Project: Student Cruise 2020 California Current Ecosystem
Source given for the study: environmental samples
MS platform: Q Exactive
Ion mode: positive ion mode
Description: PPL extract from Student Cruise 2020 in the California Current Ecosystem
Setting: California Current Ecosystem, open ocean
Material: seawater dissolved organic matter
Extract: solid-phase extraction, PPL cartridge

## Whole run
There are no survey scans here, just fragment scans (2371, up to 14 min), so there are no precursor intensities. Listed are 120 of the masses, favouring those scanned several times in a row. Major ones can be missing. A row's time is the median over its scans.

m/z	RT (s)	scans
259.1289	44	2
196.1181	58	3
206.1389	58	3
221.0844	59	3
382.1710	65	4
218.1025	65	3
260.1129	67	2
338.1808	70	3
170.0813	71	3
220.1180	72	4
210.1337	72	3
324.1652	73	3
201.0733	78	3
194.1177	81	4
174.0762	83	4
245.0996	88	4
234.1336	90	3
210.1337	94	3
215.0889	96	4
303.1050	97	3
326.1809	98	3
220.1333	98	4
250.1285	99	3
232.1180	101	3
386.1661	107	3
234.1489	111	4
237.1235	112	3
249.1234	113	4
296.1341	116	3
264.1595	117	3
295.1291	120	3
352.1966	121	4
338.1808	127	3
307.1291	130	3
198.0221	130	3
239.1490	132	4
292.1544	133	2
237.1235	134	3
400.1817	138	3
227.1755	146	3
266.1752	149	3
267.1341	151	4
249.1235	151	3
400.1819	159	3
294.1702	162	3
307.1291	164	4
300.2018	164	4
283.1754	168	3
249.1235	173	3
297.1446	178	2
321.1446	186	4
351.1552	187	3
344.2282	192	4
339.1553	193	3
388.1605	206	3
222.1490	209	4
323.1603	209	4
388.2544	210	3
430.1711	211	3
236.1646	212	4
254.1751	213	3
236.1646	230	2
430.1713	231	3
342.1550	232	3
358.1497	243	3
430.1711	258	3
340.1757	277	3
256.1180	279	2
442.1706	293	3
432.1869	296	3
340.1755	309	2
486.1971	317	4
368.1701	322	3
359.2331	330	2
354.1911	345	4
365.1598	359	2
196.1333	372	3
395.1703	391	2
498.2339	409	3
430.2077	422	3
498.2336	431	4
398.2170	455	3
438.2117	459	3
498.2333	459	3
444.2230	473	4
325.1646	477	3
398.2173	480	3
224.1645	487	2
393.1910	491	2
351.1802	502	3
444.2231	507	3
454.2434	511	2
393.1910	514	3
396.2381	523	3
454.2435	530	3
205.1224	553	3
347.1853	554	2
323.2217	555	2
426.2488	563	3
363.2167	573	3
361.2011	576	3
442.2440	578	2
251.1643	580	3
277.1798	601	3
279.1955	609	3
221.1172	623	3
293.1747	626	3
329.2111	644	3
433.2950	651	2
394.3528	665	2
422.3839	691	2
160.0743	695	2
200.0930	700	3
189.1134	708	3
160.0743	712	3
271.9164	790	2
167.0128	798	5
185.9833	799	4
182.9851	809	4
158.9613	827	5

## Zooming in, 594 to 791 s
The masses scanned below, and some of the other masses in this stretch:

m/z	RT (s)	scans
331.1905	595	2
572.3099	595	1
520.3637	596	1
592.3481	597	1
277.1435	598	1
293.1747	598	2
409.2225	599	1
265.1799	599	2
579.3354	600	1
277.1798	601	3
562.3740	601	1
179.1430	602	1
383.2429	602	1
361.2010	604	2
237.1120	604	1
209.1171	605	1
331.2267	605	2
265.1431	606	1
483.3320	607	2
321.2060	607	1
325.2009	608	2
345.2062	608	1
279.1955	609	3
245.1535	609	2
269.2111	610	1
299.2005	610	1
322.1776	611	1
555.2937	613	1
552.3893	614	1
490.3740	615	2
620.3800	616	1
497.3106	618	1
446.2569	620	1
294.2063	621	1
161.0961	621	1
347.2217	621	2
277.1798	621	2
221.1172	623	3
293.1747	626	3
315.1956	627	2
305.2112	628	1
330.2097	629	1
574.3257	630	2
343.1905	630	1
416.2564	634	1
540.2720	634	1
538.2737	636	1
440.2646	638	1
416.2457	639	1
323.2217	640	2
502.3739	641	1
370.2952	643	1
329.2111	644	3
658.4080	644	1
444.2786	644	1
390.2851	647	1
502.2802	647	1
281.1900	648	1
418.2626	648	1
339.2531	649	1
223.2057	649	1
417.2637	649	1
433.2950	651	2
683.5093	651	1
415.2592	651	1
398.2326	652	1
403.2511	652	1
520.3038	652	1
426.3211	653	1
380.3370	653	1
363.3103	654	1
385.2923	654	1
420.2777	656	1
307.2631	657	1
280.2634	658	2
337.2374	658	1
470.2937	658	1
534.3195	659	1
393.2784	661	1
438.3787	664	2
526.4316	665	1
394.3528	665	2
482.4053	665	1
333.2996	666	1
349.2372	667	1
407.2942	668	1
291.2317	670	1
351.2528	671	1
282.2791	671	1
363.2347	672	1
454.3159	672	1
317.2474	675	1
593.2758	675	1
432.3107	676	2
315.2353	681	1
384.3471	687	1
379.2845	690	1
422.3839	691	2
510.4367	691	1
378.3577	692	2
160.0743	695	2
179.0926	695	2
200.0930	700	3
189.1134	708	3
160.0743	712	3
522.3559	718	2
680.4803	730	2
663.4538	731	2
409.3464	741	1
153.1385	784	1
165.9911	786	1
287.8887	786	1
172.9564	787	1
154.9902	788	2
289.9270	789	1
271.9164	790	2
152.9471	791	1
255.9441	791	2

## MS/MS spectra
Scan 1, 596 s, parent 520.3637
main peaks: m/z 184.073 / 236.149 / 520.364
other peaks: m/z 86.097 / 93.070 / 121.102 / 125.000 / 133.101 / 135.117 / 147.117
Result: lyso-DGTS or lyso-DGTA betaine lipid; LDGTS 20:5; C30H49NO6; [M+H]+.
Assigned peaks: 520.364 precursor; 236.149 C10H22NO5+; 147.117 C11H15+; 135.117 C10H15+; 133.101 C10H13+; 121.102 C9H13+; 93.070 C7H9+

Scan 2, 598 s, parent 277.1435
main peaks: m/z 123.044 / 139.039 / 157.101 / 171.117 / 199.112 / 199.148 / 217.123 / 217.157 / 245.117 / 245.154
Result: The ion is C16H21O4+. Estimated probability 1.00.
Assigned peaks: 245.117 C15H17O3+ (loss of CH4O); 217.123 C14H17O2+ (loss of C2H4O2); 199.148 C15H19+ (loss of CH2O4); 199.112 C14H15O+ (loss of C2H6O3); 171.117 C13H15+; 157.101 C12H13+; 139.039 C7H7O3+; 123.044 C7H7O2+

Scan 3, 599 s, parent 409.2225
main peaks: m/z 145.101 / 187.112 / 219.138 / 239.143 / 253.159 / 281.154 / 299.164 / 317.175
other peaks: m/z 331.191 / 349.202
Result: C22H33O7+; most likely C22H32O7 as [M+H]+. No structure assigned. Estimated probability 0.97.
Assigned peaks: 349.202 C20H29O5+ (loss of C2H4O2); 331.191 C20H27O4+ (loss of C2H6O3); 317.175 C19H25O4+ (loss of C3H8O3); 299.164 C19H23O3+; 281.154 C19H21O2+; 219.138 C14H19O2+; 187.112 C13H15O+

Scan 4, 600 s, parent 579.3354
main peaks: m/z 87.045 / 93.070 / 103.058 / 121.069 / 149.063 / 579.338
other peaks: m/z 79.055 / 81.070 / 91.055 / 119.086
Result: Ranked ion formulas (unconfirmed): C32H51O7S+, score 0.81. Under C32H51O7S+: fragment formulas: 149.063 C6H13O2S+, 121.069 C5H13OS+, 119.086 C9H11+, 103.058 C5H11S+, 93.070 C7H9+, 91.055 C7H7+, 87.045 C4H7O2+, 81.070 C6H9+, 79.055 C6H7+.

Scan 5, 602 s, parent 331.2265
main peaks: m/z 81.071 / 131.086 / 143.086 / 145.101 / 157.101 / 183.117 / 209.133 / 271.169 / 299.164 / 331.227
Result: The ion is C21H31O3+. Estimated probability 1.00.
Assigned peaks: 331.227 precursor; 271.169 C18H23O2+ (loss of C3H8O); 183.117 C14H15+; 157.101 C12H13+; 143.086 C11H11+; 131.086 C10H11+; 81.071 C6H9+

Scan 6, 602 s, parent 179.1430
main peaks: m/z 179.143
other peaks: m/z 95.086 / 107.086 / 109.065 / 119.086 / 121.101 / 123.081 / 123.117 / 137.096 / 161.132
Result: C12H19O+; most likely C12H18O as [M+H]+. No structure assigned. Estimated probability 0.78.
Assigned peaks: 179.143 precursor; 161.132 C12H17+ (loss of H2O); 137.096 C9H13O+ (loss of C3H6); 123.117 C9H15+ (loss of C3H4O); 123.081 C8H11O+ (loss of C4H8); 121.101 C9H13+ (loss of C3H6O); 119.086 C9H11+ (loss of C3H8O); 109.065 C7H9O+ (loss of C5H10); 107.086 C8H11+ (loss of C4H8O); 95.086 C7H11+ (loss of C5H8O)

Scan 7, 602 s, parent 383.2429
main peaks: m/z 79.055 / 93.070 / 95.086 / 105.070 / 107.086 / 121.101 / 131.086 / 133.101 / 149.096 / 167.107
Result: The ion is C21H35O6+. Estimated probability 0.99.
Assigned peaks: 167.107 C10H15O2+; 149.096 C10H13O+; 133.101 C10H13+; 131.086 C10H11+; 121.101 C9H13+; 107.086 C8H11+; 105.070 C8H9+; 95.086 C7H11+; 93.070 C7H9+; 79.055 C6H7+

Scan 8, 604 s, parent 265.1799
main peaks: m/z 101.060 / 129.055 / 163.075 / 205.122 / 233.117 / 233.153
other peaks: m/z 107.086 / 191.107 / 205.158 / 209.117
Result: The ion is C16H25O3+. Estimated probability 0.97.
Assigned peaks: 209.117 C12H17O3+ (loss of C4H8); 205.122 C13H17O2+ (loss of C3H8O); 191.107 C12H15O2+ (loss of C4H10O); 163.075 C10H11O2+; 129.055 C6H9O3+; 107.086 C8H11+; 101.060 C5H9O2+

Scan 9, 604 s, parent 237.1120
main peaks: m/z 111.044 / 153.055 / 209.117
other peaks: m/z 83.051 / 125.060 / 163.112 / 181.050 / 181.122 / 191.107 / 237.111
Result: The ion is C13H17O4+. Estimated probability 0.99.
Assigned peaks: 237.111 precursor; 209.117 C12H17O3+ (loss of CO); 191.107 C12H15O2+ (loss of CH2O2); 181.122 C11H17O2+ (loss of C2O2); 181.050 C9H9O4+ (loss of C4H8); 163.112 C11H15O+ (loss of C2H2O3); 153.055 C8H9O3+ (loss of C5H8O); 125.060 C7H9O2+; 111.044 C6H7O2+

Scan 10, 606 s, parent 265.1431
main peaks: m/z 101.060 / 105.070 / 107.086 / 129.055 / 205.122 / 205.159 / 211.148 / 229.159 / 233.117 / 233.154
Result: Precursor loses CH4O to 233.117, C2H4O2 to 205.122. By mass alone: 129.055 C6H9O3+, 107.086 C8H11+, 105.070 C8H9+, 101.060 C5H9O2+.

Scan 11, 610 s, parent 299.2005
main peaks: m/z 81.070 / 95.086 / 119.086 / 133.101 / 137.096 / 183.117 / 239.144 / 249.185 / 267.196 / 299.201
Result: The ion is C20H27O2+. Estimated probability 1.00.
Assigned peaks: 299.201 precursor; 249.185 C16H25O2+ (loss of C4H2); 239.144 C17H19O+ (loss of C3H8O); 183.117 C14H15+; 137.096 C9H13O+; 133.101 C10H13+; 119.086 C9H11+; 95.086 C7H11+; 81.070 C6H9+

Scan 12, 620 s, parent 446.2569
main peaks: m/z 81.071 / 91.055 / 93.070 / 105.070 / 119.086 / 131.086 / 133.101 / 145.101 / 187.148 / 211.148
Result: Ranked ion formulas (unconfirmed): C22H40NO6S+, score 0.80. Under C22H40NO6S+: assigned product ions: 211.148 C16H19+, 187.148 C14H19+, 133.101 C10H13+, 131.086 C10H11+, 119.086 C9H11+, 105.070 C8H9+, 93.070 C7H9+, 91.055 C7H7+, 81.071 C6H9+.

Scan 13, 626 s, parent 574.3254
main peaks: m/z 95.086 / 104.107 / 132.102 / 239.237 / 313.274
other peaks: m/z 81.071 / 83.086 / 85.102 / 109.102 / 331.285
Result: Best ion formula, uncertain: C25H52NO11S+. A better scan would help confirm this. Estimated probability 0.86.
Assigned peaks: 331.285 C19H39O4+; 313.274 C19H37O3+; 239.237 C16H31O+; 109.102 C8H13+; 95.086 C7H11+; 85.102 C6H13+; 83.086 C6H11+; 81.071 C6H9+

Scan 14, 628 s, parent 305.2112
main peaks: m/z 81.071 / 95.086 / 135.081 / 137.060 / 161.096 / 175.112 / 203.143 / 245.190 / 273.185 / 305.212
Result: The ion is C19H29O3+. Estimated probability 1.00.
Assigned peaks: 305.212 precursor; 245.190 C17H25O+ (loss of C2H4O2); 203.143 C14H19O+; 175.112 C12H15O+; 161.096 C11H13O+; 137.060 C8H9O2+; 135.081 C9H11O+; 95.086 C7H11+; 81.071 C6H9+

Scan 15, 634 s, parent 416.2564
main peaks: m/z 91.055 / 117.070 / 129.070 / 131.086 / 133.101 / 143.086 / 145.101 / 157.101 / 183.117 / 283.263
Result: By mass alone: 157.101 C12H13+, 143.086 C11H11+, 133.101 C10H13+, 131.086 C10H11+, 129.070 C10H9+, 117.070 C9H9+, 91.055 C7H7+. Commonly read as 91.055 (benzyl or tropylium), though other structures fit.

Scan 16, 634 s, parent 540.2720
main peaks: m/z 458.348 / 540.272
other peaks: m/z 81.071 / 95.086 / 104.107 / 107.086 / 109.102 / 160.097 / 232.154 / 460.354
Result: By mass alone: 160.097 C7H14NO3+, 109.102 C8H13+, 95.086 C7H11+, 81.071 C6H9+.

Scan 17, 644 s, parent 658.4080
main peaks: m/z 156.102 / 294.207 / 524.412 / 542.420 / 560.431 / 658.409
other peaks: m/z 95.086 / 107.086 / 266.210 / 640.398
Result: Best ion formula, uncertain: C34H61NO9P+. Estimated probability 0.56.
Assigned peaks: 658.409 precursor; 640.398 C34H59NO8P+ (loss of H2O); 560.431 C34H58NO5+ (loss of H3PO4); 294.207 C17H28NO3+; 156.102 C8H14NO2+; 107.086 C8H11+; 95.086 C7H11+

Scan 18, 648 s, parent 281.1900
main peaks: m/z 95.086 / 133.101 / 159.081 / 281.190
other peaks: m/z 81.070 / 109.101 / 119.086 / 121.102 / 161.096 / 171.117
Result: The ion is C20H25O+. Estimated probability 1.00.
Assigned peaks: 281.190 precursor; 171.117 C13H15+; 161.096 C11H13O+; 159.081 C11H11O+; 133.101 C10H13+; 121.102 C9H13+; 119.086 C9H11+; 109.101 C8H13+; 95.086 C7H11+; 81.070 C6H9+

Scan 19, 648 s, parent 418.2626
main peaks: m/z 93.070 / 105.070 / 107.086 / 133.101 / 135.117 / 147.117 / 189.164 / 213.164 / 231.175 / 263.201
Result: Ranked ion formulas (unconfirmed): C21H40NO5S+, score 0.58. If right, neutral C21H39NO5S, [M+H]+. Under C21H40NO5S+: assigned ions: 263.201 C17H27O2+, 213.164 C16H21+, 189.164 C14H21+, 147.117 C11H15+, 135.117 C10H15+, 133.101 C10H13+, 107.086 C8H11+, 105.070 C8H9+, 93.070 C7H9+.

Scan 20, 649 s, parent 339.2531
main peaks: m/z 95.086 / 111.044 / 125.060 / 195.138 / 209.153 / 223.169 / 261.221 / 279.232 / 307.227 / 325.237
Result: The ion is C20H35O4+. Estimated probability 0.99.
Assigned peaks: 325.237 C19H33O4+ (loss of CH2); 307.227 C19H31O3+ (loss of CH4O); 279.232 C18H31O2+ (loss of C2H4O2); 261.221 C18H29O+ (loss of C2H6O3); 223.169 C14H23O2+; 209.153 C13H21O2+; 195.138 C12H19O2+; 125.060 C7H9O2+; 111.044 C6H7O2+; 95.086 C7H11+

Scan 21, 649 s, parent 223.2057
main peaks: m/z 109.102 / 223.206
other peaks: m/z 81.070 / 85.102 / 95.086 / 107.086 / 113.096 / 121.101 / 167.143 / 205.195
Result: The ion is C15H27O+. Estimated probability 1.00.
Assigned peaks: 223.206 precursor; 205.195 C15H25+ (loss of H2O); 167.143 C11H19O+ (loss of C4H8); 121.101 C9H13+; 113.096 C7H13O+; 109.102 C8H13+; 107.086 C8H11+; 95.086 C7H11+; 85.102 C6H13+; 81.070 C6H9+

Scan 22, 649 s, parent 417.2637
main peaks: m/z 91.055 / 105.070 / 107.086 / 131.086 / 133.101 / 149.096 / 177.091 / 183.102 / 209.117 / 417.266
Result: The ion is C25H37O5+. Estimated probability 1.00.
Assigned peaks: 417.266 precursor; 183.102 C10H15O3+; 177.091 C11H13O2+; 149.096 C10H13O+; 133.101 C10H13+; 131.086 C10H11+; 107.086 C8H11+; 105.070 C8H9+; 91.055 C7H7+

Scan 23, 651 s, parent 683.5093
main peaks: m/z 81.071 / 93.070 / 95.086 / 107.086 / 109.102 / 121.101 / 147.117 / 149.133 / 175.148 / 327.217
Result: Ranked ion formulas (unconfirmed): C39H71O9+, score 0.88. If right, neutral C39H70O9, [M+H]+. Under C39H71O9+: fragments: 327.217 C18H31O5+, 175.148 C13H19+, 149.133 C11H17+, 147.117 C11H15+, 121.101 C9H13+, 109.102 C8H13+, 107.086 C8H11+, 95.086 C7H11+, 93.070 C7H9+, 81.071 C6H9+.

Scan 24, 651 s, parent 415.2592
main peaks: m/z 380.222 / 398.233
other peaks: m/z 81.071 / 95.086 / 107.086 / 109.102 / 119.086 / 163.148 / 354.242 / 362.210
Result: The ion is C24H35N2O4+. Estimated probability 0.99.
Assigned peaks: 398.233 C24H32NO4+ (loss of NH3); 163.148 C12H19+; 119.086 C9H11+; 109.102 C8H13+; 107.086 C8H11+; 95.086 C7H11+; 81.071 C6H9+

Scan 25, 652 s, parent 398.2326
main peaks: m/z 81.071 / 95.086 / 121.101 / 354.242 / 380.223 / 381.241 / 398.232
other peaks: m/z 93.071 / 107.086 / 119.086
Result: The ion is C24H32NO4+. Estimated probability 0.99.
Assigned peaks: 398.232 precursor; 380.223 C24H30NO3+ (loss of H2O); 121.101 C9H13+; 119.086 C9H11+; 107.086 C8H11+; 95.086 C7H11+; 93.071 C7H9+; 81.071 C6H9+

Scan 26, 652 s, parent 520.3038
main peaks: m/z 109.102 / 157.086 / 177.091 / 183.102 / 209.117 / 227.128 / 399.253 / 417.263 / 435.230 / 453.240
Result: Best ion formula, uncertain: C26H47ClNO7+. Estimated probability 0.74.
Assigned peaks: 453.240 C25H38ClO5+; 435.230 C25H36ClO4+; 399.253 C19H40ClO6+; 209.117 C12H17O3+; 183.102 C10H15O3+; 177.091 C11H13O2+; 157.086 C8H13O3+; 109.102 C8H13+

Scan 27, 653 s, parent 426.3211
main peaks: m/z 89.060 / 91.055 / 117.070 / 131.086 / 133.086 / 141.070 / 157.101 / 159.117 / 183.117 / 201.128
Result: C24H44NO5+; most likely C24H40O5 as [M+NH4]+. No structure assigned. Estimated probability 0.86.
Assigned peaks: 201.128 C14H17O+; 183.117 C14H15+; 159.117 C12H15+; 157.101 C12H13+; 141.070 C11H9+; 131.086 C10H11+; 117.070 C9H9+; 91.055 C7H7+

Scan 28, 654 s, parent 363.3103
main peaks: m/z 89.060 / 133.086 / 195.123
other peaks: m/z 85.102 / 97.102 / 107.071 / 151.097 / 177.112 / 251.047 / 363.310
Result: The ion is C20H43O5+. Estimated probability 1.00.
Assigned peaks: 363.310 precursor; 195.123 C8H19O5+; 151.097 C6H15O4+; 107.071 C4H11O3+; 85.102 C6H13+

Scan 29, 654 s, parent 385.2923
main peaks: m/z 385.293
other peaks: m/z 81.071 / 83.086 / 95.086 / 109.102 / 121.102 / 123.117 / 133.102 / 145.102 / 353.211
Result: Tentatively 3,6,9,12-Tetraoxatetracosan-1-ol, CCCCCCCCCCCCOCCOCCOCCOCCO or a related isomer (C20H42O5, [M+Na]+). Another ion of the same compound would help confirm this. Estimated probability 0.64.
Assigned peaks: 385.293 precursor; 133.102 C10H13+; 123.117 C9H15+; 121.102 C9H13+; 109.102 C8H13+; 95.086 C7H11+; 83.086 C6H11+; 81.071 C6H9+

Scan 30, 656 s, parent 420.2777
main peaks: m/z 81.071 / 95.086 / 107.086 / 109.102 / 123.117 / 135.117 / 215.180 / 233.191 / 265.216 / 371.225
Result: C21H42NO5S+; most likely C21H38O5S as [M+NH4]+. No structure assigned. Estimated probability 0.90.
Assigned peaks: 265.216 C17H29O2+; 215.180 C16H23+; 135.117 C10H15+; 123.117 C9H15+; 109.102 C8H13+; 107.086 C8H11+; 95.086 C7H11+; 81.071 C6H9+

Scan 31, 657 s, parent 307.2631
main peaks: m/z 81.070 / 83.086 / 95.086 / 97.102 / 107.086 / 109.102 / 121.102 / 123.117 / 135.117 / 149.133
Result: C20H35O2+; most likely C20H34O2 as [M+H]+. No structure assigned. Estimated probability 0.79.
Assigned peaks: 149.133 C11H17+; 135.117 C10H15+; 123.117 C9H15+; 121.102 C9H13+; 109.102 C8H13+; 107.086 C8H11+; 97.102 C7H13+; 95.086 C7H11+; 83.086 C6H11+; 81.070 C6H9+

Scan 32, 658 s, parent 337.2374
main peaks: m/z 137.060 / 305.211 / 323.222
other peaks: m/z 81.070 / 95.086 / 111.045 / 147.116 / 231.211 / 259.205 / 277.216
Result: C20H33O4+; most likely C20H32O4 as [M+H]+. No structure assigned. Estimated probability 0.90.
Assigned peaks: 323.222 C19H31O4+ (loss of CH2); 277.216 C18H29O2+ (loss of C2H4O2); 231.211 C17H27+; 137.060 C8H9O2+; 111.045 C6H7O2+; 95.086 C7H11+; 81.070 C6H9+

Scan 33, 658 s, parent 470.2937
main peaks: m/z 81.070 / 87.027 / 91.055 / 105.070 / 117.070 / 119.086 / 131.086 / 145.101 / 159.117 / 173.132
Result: C25H44NO5S+; most likely C25H40O5S as [M+NH4]+. No structure assigned. Estimated probability 0.80.
Assigned peaks: 173.132 C13H17+; 159.117 C12H15+; 131.086 C10H11+; 119.086 C9H11+; 117.070 C9H9+; 105.070 C8H9+; 91.055 C7H7+; 87.027 C4H7S+; 81.070 C6H9+

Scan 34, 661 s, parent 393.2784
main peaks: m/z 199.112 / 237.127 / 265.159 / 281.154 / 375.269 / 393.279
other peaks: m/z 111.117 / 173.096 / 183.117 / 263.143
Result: The ion is C27H37O2+. Estimated probability 0.97.
Assigned peaks: 393.279 precursor; 375.269 C27H35O+ (loss of H2O); 281.154 C19H21O2+; 265.159 C19H21O+; 263.143 C19H19O+; 237.127 C17H17O+; 199.112 C14H15O+; 183.117 C14H15+; 173.096 C12H13O+; 111.117 C8H15+

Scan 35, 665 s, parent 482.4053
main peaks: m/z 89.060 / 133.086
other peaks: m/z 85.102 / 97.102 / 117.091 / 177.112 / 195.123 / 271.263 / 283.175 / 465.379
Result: C25H56NO7+; most likely C25H52O7 as [M+NH4]+. No structure assigned. Estimated probability 0.99.
Assigned peaks: 465.379 C25H53O7+ (loss of NH3); 283.175 C12H27O7+; 97.102 C7H13+; 85.102 C6H13+

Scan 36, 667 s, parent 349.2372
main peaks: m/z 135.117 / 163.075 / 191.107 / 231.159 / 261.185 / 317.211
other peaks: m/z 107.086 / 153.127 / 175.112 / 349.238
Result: C21H33O4+; most likely C21H32O4 as [M+H]+. No structure assigned. Estimated probability 0.90.
Assigned peaks: 349.238 precursor; 317.211 C20H29O3+ (loss of CH4O); 261.185 C17H25O2+ (loss of C4H8O2); 231.159 C12H23O4+; 191.107 C12H15O2+; 175.112 C12H15O+; 163.075 C10H11O2+; 153.127 C10H17O+; 135.117 C10H15+; 107.086 C8H11+

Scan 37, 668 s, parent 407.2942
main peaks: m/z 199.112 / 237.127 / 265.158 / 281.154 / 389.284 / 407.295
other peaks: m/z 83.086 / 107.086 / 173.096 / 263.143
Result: The ion is C28H39O2+. Estimated probability 0.97.
Assigned peaks: 407.295 precursor; 389.284 C28H37O+ (loss of H2O); 281.154 C19H21O2+; 263.143 C19H19O+; 237.127 C17H17O+; 199.112 C14H15O+; 173.096 C12H13O+; 107.086 C8H11+; 83.086 C6H11+

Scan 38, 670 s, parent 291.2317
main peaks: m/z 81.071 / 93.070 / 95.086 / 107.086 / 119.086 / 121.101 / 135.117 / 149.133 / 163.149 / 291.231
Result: The ion is C19H31O2+. Estimated probability 1.00.
Assigned peaks: 291.231 precursor; 163.149 C12H19+; 149.133 C11H17+; 135.117 C10H15+; 121.101 C9H13+; 119.086 C9H11+; 107.086 C8H11+; 95.086 C7H11+; 93.070 C7H9+; 81.071 C6H9+

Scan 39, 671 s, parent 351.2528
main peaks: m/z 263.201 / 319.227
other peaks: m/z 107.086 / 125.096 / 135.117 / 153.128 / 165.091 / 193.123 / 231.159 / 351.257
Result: C21H35O4+; most likely C21H34O4 as [M+H]+. No structure assigned. Estimated probability 0.90.
Assigned peaks: 351.257 precursor; 319.227 C20H31O3+ (loss of CH4O); 263.201 C17H27O2+ (loss of C4H8O2); 193.123 C12H17O2+; 165.091 C10H13O2+; 153.128 C10H17O+; 135.117 C10H15+; 125.096 C8H13O+; 107.086 C8H11+

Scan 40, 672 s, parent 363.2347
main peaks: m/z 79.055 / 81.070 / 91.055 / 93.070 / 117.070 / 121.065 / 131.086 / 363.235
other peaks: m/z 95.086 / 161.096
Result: Ranked ion formulas (unconfirmed): C22H35O2S+, score 0.83. Under C22H35O2S+: fragments: 161.096 C11H13O+, 131.086 C10H11+, 121.065 C8H9O+, 117.070 C9H9+, 95.086 C7H11+, 93.070 C7H9+, 91.055 C7H7+, 81.070 C6H9+, 79.055 C6H7+.

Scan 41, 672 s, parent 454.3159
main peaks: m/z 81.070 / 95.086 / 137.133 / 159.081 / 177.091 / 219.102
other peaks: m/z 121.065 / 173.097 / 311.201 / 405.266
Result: C25H44NO6+; most likely C25H40O6 as [M+NH4]+. No structure assigned. Estimated probability 0.96.
Assigned peaks: 405.266 C24H37O5+; 219.102 C13H15O3+; 177.091 C11H13O2+; 173.097 C12H13O+; 159.081 C11H11O+; 137.133 C10H17+; 121.065 C8H9O+; 95.086 C7H11+; 81.070 C6H9+

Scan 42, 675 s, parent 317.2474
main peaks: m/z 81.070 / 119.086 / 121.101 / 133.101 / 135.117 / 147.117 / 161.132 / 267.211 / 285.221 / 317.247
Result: The ion is C21H33O2+. Estimated probability 1.00.
Assigned peaks: 317.247 precursor; 285.221 C20H29O+ (loss of CH4O); 267.211 C20H27+; 161.132 C12H17+; 147.117 C11H15+; 135.117 C10H15+; 133.101 C10H13+; 121.101 C9H13+; 119.086 C9H11+; 81.070 C6H9+

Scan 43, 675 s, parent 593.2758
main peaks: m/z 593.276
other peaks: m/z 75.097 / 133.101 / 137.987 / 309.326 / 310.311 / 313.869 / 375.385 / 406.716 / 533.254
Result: Best ion formula, uncertain: C35H37N4O5+. Another ion of the same compound would help confirm this.

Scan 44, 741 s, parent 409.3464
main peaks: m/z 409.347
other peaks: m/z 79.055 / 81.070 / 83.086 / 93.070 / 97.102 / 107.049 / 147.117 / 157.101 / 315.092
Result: Tentatively CCC(C=CC(C)C1CCC2C3C(=O)C=C4C=CCCC4(C)C3CCC12C)C(C)C or a related isomer (C29H44O, [M+H]+). Estimated probability 0.52.
Possible structures for C29H44O [M+H]+ (probability): CCC(C=CC(C)C1CCC2C3C(=O)C=C4C=CCCC4(C)C3CCC12C)C(C)C 0.43; CCC(C=CC(C)C1CCC2C3CC(=O)C4=CC=CCC4(C)C3CCC12C)C(C)C 0.16; other 0.41
Assigned peaks: 409.347 precursor; 157.101 C12H13+; 147.117 C11H15+; 107.049 C7H7O+; 97.102 C7H13+; 93.070 C7H9+; 83.086 C6H11+; 81.070 C6H9+; 79.055 C6H7+

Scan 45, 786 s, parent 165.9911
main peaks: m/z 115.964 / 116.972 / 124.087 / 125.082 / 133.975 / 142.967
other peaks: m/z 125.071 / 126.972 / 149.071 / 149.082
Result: Unassigned.

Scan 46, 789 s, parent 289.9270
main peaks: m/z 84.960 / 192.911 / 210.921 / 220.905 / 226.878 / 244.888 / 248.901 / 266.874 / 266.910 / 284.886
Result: Likely inorganic or metal-containing ion. Estimated probability 0.80.

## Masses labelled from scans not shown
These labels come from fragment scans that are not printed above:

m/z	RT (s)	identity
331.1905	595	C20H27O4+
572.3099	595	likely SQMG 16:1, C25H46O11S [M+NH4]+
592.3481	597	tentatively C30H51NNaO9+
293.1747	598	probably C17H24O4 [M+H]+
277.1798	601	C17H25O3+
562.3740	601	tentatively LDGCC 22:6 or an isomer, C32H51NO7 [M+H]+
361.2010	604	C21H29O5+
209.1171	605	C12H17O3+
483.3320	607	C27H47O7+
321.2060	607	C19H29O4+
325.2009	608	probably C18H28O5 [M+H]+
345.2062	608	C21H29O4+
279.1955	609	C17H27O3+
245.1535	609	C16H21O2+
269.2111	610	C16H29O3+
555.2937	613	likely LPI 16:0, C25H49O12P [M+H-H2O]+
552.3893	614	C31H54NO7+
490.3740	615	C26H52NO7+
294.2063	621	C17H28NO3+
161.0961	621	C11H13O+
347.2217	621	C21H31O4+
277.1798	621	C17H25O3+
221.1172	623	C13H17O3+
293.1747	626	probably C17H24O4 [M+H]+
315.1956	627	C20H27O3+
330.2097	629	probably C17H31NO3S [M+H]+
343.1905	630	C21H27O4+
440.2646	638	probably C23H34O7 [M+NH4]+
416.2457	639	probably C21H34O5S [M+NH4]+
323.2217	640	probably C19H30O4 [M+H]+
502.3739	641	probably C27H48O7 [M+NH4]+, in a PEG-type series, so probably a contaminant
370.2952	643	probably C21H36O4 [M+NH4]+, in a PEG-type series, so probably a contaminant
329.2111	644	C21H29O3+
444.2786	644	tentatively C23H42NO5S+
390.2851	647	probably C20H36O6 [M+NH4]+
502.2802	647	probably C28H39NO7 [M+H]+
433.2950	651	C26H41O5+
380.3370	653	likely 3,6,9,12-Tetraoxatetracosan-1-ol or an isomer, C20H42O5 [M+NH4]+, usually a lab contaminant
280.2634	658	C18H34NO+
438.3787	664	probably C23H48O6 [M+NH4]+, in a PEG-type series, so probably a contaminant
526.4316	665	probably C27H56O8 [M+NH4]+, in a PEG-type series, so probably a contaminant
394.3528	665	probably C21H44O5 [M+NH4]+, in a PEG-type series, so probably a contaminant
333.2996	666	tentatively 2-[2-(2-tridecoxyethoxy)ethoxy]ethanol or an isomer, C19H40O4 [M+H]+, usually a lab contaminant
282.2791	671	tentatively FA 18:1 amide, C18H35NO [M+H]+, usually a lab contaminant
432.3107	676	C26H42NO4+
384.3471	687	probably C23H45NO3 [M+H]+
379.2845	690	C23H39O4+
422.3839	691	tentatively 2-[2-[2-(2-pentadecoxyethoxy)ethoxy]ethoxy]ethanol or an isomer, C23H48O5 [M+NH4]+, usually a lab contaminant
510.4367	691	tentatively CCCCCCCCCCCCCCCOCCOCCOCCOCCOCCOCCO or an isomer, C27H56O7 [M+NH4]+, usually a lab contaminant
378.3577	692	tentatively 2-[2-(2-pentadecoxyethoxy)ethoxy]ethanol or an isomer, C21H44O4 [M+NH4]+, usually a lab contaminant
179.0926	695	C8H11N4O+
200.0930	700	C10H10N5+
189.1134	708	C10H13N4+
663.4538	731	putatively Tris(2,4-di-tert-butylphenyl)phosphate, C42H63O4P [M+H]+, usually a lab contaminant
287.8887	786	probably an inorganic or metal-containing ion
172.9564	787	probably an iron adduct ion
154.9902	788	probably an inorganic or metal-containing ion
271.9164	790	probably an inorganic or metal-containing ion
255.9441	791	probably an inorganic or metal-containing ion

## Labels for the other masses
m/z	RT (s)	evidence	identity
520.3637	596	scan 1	LDGTS 20:5, C30H49NO6 [M+H]+
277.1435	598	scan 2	C16H21O4+
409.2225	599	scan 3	probably C22H32O7 [M+H]+
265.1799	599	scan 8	C16H25O3+
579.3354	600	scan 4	unlabelled
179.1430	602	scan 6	probably C12H18O [M+H]+
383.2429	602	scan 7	C21H35O6+
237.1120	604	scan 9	C13H17O4+
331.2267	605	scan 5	C21H31O3+
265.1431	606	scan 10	unlabelled
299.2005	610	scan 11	C20H27O2+
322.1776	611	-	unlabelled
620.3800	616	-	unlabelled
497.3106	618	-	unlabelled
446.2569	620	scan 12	unlabelled
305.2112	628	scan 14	C19H29O3+
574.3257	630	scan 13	tentatively C25H52NO11S+
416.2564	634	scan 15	unlabelled
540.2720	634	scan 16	unlabelled
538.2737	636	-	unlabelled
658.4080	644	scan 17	tentatively C34H61NO9P+
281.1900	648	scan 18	C20H25O+
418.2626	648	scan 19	unlabelled
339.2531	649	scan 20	C20H35O4+
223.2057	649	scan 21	C15H27O+
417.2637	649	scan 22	C25H37O5+
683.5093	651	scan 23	unlabelled
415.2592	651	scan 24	C24H35N2O4+
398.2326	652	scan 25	C24H32NO4+
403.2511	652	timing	probably [M+H]+ of the molecule that gives 420.2777 (C21H38O5S)
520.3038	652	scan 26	tentatively C26H47ClNO7+
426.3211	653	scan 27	probably C24H40O5 [M+NH4]+
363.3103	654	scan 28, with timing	probably [M+H]+ of the molecule that gives 380.3370 (likely 3,6,9,12-Tetraoxatetracosan-1-ol or an isomer), usually a lab contaminant
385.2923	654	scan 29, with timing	probably [M+Na]+ of the molecule that gives 380.3370 (likely 3,6,9,12-Tetraoxatetracosan-1-ol or an isomer), usually a lab contaminant
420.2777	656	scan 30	probably C21H38O5S [M+NH4]+
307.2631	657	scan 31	probably C20H34O2 [M+H]+
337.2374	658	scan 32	probably C20H32O4 [M+H]+
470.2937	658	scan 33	probably C25H40O5S [M+NH4]+
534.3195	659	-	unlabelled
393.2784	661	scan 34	C27H37O2+
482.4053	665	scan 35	probably C25H52O7 [M+NH4]+, in a PEG-type series, so probably a contaminant
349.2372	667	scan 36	probably C21H32O4 [M+H]+
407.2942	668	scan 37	C28H39O2+
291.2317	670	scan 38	C19H31O2+
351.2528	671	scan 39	probably C21H34O4 [M+H]+
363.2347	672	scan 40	unlabelled
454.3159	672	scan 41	probably C25H40O6 [M+NH4]+
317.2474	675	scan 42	C21H33O2+
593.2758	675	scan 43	tentatively C35H37N4O5+
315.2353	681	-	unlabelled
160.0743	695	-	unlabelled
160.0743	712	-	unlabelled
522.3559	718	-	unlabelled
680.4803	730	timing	probably [M+NH4]+ of the molecule that gives 663.4538 (putatively Tris(2,4-di-tert-butylphenyl)phosphate), usually a lab contaminant
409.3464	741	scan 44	tentatively CCC(C=CC(C)C1CCC2C3C(=O)C=C4C=CCCC4(C)C3CCC12C)C(C)C or an isomer, C29H44O [M+H]+
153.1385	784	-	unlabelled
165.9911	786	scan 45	unlabelled
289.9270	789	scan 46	probably an inorganic or metal-containing ion
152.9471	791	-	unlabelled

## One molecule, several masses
- At 653 s, 3 masses probably come from one molecule, likely 3,6,9,12-Tetraoxatetracosan-1-ol or an isomer (C20H42O5), usually a lab contaminant: 380.3370 [M+NH4]+, 363.3103 [M+H]+ and 385.2923 [M+Na]+.
- At 656 s, 2 masses probably come from one molecule, C21H38O5S: 420.2777 [M+NH4]+ and 403.2511 [M+H]+.
- At 731 s, 2 masses probably come from one molecule, putatively Tris(2,4-di-tert-butylphenyl)phosphate (C42H63O4P), usually a lab contaminant: 663.4538 [M+H]+ and 680.4803 [M+NH4]+.